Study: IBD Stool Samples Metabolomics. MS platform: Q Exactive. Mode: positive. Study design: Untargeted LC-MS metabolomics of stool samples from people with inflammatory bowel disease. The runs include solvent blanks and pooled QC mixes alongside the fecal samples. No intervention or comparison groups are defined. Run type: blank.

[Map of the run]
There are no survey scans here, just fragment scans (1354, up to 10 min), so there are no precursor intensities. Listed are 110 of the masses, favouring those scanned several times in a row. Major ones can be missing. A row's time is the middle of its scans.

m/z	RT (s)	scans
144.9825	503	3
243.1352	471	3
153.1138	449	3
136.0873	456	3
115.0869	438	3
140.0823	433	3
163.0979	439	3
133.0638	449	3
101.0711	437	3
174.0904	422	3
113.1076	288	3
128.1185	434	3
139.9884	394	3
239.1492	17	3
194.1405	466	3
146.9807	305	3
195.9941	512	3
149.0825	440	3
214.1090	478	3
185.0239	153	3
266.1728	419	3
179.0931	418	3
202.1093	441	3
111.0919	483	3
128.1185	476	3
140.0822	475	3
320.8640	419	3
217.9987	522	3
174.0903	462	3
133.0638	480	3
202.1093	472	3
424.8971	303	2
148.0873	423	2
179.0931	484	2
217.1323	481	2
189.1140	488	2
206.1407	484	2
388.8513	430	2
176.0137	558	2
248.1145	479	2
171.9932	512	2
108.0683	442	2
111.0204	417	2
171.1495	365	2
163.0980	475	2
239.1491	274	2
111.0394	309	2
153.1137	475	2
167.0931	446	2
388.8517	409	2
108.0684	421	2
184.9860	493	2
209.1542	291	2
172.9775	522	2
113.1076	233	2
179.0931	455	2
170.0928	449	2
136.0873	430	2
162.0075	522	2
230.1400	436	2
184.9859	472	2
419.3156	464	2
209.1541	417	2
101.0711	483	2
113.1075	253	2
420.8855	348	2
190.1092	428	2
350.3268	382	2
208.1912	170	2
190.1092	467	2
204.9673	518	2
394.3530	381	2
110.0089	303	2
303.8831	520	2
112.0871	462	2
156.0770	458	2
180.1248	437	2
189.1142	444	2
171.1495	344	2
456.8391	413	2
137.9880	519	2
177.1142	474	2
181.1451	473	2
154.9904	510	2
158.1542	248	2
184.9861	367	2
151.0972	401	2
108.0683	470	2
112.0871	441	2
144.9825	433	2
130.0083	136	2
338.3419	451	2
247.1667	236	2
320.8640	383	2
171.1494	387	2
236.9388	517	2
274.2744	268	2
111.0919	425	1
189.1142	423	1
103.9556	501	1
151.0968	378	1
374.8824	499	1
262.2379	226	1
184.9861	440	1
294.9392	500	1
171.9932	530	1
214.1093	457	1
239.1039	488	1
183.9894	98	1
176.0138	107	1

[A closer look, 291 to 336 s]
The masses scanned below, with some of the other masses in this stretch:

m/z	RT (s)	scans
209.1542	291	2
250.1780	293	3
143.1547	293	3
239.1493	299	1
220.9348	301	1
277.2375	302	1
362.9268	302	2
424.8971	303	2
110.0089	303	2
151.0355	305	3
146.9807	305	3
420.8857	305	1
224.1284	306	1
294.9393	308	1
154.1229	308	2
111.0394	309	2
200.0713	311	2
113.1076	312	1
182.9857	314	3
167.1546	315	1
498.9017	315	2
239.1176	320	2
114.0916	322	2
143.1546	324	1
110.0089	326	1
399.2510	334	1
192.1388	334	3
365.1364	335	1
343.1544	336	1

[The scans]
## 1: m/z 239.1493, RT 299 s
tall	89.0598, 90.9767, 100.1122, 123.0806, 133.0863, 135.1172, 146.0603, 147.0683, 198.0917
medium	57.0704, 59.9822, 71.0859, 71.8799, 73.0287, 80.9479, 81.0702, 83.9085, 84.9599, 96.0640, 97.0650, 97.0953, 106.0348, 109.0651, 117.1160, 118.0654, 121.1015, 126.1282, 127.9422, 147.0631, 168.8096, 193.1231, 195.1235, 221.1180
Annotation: [M+H]+ of C10H22O6; best candidate, uncertain: pentaethylene glycol, OCCOCCOCCOCCOCCO.

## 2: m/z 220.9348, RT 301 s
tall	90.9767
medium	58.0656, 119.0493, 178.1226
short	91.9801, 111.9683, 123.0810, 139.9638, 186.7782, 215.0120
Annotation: Likely inorganic or metal-containing ion. A better scan would help confirm this.

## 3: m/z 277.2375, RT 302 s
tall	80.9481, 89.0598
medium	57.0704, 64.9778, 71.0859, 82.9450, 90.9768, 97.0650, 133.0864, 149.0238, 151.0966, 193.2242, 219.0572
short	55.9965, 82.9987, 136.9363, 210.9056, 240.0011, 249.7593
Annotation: The ion is C15H33O4+. Some main peaks are unassigned, so the spectrum may be mixed.

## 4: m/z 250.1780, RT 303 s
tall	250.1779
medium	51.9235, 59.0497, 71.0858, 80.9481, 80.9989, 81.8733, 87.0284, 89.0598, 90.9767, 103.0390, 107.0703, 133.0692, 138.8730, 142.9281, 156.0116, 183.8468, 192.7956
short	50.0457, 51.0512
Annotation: The ion is C13H25NNaO2+. Another ion of the same compound would help confirm this.

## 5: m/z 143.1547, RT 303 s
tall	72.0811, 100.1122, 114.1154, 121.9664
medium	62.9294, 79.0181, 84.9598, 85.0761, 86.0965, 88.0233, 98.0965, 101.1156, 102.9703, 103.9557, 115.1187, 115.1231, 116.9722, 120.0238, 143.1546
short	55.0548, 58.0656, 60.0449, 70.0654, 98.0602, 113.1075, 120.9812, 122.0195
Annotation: Precursor loses C2H7N to 98.0965. Likely formula C8H18N2 ([M+H]+, ion C8H19N2+).

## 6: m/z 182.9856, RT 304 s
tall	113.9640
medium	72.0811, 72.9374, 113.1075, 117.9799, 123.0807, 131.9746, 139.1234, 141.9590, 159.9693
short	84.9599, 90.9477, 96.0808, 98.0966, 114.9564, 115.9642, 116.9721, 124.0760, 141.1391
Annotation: Likely inorganic or metal-containing ion.

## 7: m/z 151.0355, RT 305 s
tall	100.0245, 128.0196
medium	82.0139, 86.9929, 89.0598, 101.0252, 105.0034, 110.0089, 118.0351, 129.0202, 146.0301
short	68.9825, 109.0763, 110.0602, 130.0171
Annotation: Reads as magnesium adduct ion (MgC5H7N2O2+).

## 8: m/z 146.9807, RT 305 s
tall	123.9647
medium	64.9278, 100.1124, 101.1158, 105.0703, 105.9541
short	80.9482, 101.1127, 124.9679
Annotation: Likely inorganic or metal-containing ion.

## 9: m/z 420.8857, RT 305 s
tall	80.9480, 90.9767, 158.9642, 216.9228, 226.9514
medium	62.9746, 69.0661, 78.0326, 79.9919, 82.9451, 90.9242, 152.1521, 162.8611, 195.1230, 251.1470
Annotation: Likely inorganic or metal-containing ion.

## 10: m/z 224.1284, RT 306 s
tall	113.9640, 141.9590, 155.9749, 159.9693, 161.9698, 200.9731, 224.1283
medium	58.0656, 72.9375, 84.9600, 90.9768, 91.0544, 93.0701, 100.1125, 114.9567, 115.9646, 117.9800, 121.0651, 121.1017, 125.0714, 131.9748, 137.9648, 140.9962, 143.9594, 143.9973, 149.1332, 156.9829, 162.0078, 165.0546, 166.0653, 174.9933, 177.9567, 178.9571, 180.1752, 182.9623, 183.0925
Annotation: Precursor loses C3H9N to 165.0546. Best ion formula, uncertain: C12H18NO3+. This spectrum alone may not be enough to confirm it. Some main peaks are unassigned, so the spectrum may be mixed.

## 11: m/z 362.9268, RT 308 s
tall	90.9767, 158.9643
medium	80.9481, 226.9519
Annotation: Likely salt cluster ion.

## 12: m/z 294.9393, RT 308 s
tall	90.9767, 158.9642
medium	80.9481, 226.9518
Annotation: Likely salt cluster ion.

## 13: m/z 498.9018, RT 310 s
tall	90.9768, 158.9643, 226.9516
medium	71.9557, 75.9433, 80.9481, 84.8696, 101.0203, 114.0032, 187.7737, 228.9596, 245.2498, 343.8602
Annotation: Likely salt cluster ion.

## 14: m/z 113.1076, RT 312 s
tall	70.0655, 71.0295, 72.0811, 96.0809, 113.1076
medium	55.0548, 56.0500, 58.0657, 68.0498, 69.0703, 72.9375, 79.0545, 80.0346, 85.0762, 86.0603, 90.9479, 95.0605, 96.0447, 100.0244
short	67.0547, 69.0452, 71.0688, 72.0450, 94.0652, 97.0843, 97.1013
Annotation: Precursor loses NH3 to 96.0809, C2H7N to 68.0498. The ion is C6H13N2+.

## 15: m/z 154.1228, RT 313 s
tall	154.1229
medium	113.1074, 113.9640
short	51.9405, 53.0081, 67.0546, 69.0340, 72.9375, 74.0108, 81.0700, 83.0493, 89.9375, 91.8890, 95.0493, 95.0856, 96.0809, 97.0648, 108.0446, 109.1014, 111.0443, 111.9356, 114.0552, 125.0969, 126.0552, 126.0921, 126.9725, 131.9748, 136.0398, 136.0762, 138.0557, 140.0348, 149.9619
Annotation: Precursor loses C2H4 to 126.0921, CH3NO to 109.1014, C3H9N to 95.0493. The ion is C9H16NO+. A better scan would help confirm this.

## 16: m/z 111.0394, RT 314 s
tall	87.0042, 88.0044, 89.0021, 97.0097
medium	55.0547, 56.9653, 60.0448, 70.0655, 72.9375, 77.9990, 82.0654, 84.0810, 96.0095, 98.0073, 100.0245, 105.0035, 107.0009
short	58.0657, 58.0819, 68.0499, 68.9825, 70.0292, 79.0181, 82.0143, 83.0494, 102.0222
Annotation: Fragments with one fitting formula: 60.0448 C2H6NO+. No formula scored well. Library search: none.

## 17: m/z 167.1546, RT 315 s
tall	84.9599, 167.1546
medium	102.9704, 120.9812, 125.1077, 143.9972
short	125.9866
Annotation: Best ion formula, uncertain: C10H19N2+. This spectrum alone may not be enough to confirm it. Some main peaks are unassigned, so the spectrum may be mixed.

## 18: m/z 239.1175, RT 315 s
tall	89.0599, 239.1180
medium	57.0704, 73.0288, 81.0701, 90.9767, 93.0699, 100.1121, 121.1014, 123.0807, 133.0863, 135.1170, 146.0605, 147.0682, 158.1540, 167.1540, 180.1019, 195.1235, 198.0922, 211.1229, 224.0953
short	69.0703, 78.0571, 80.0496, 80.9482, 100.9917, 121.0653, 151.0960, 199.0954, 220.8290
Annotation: Precursor loses CO to 211.1229. Best ion formula, uncertain: C15H15N2O+. A better scan would help confirm this.

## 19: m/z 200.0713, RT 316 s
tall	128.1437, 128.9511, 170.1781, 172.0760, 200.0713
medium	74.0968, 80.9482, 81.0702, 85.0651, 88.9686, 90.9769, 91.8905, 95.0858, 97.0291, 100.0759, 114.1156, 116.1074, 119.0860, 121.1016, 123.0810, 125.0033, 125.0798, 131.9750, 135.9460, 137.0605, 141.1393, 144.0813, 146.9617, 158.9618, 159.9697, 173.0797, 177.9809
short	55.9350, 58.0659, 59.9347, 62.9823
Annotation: Precursor loses CO to 172.0760. Best ion formula, uncertain: C12H10NO2+. This spectrum alone may not be enough to confirm it. Some main peaks are unassigned, so the spectrum may be mixed.

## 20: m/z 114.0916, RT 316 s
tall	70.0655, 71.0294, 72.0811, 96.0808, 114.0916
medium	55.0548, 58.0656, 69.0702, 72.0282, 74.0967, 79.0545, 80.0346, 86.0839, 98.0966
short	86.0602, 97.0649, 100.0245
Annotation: Precursor loses H2O to 96.0808, C2H2O to 72.0811. Likely formula C6H11NO ([M+H]+, ion C6H12NO+).
Candidates for C6H11NO [M+H]+, with the chance of each: 3-iminohexan-2-one, CCCC(=N)C(C)=O 0.08 | 2-Acetylpyrrolidine, CC(=O)C1CCCN1 0.05 | 5-iminohexan-2-one, CC(=N)CCC(C)=O 0.03 | not listed 0.84

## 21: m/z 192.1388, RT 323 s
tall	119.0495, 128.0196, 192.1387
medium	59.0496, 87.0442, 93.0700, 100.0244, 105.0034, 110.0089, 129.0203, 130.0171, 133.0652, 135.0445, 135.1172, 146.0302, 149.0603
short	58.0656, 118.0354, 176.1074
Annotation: Best ion formula, uncertain: C12H18NO+.

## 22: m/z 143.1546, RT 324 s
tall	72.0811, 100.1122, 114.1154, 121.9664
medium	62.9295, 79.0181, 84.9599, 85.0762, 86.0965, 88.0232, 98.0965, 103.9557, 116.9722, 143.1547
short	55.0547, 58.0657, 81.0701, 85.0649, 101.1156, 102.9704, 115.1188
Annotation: Precursor loses C2H7N to 98.0965. Likely formula C8H18N2 ([M+H]+, ion C8H19N2+).

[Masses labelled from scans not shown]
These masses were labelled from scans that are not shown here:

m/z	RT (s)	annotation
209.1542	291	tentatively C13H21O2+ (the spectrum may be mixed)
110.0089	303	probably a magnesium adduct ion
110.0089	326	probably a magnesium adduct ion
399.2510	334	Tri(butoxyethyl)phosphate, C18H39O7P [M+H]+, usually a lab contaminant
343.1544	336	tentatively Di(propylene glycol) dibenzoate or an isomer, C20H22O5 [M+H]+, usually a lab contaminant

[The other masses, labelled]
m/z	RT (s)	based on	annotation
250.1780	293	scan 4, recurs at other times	probably C13H25NNaO2+ (perhaps background, or a peak's tail)
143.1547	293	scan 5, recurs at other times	probably C8H18N2 [M+H]+ (perhaps background, or a peak's tail)
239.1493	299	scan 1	tentatively pentaethylene glycol, C10H22O6 [M+H]+, usually a lab contaminant
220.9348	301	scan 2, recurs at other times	probably an inorganic or metal-containing ion (perhaps background, or a peak's tail)
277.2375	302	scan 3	probably C15H33O4+ (the spectrum may be mixed)
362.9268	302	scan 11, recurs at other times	probably a salt cluster ion (perhaps background, or a peak's tail)
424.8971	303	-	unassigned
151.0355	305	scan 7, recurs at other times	probably a magnesium adduct ion (perhaps background, or a peak's tail)
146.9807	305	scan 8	probably an inorganic or metal-containing ion
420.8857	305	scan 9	probably an inorganic or metal-containing ion
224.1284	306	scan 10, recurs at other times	tentatively C12H18NO3+ (the spectrum may be mixed) (perhaps background, or a peak's tail)
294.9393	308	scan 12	probably a salt cluster ion
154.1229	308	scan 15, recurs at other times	probably C9H16NO+ (perhaps background, or a peak's tail)
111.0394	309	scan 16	unassigned
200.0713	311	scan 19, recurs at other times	tentatively C12H10NO2+ (the spectrum may be mixed) (perhaps background, or a peak's tail)
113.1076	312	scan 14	C6H13N2+
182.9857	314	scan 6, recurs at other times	probably an inorganic or metal-containing ion (perhaps background, or a peak's tail)
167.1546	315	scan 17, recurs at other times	tentatively C10H19N2+ (the spectrum may be mixed) (perhaps background, or a peak's tail)
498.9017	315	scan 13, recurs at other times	probably a salt cluster ion (perhaps background, or a peak's tail)
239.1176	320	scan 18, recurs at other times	tentatively C15H15N2O+ (perhaps background, or a peak's tail)
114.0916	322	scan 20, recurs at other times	probably C6H11NO [M+H]+ (perhaps background, or a peak's tail)
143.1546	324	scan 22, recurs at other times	probably C8H18N2 [M+H]+ (perhaps background, or a peak's tail)
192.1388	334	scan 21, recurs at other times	tentatively C12H18NO+ (perhaps background, or a peak's tail)
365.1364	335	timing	probably [M+Na]+ of the molecule that gives 343.1544 (tentatively Di(propylene glycol) dibenzoate or an isomer), usually a lab contaminant

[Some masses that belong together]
- At 336 s, 2 masses probably come from one molecule, tentatively Di(propylene glycol) dibenzoate or an isomer (C20H22O5), usually a lab contaminant: 343.1544 [M+H]+ and 365.1364 [M+Na]+.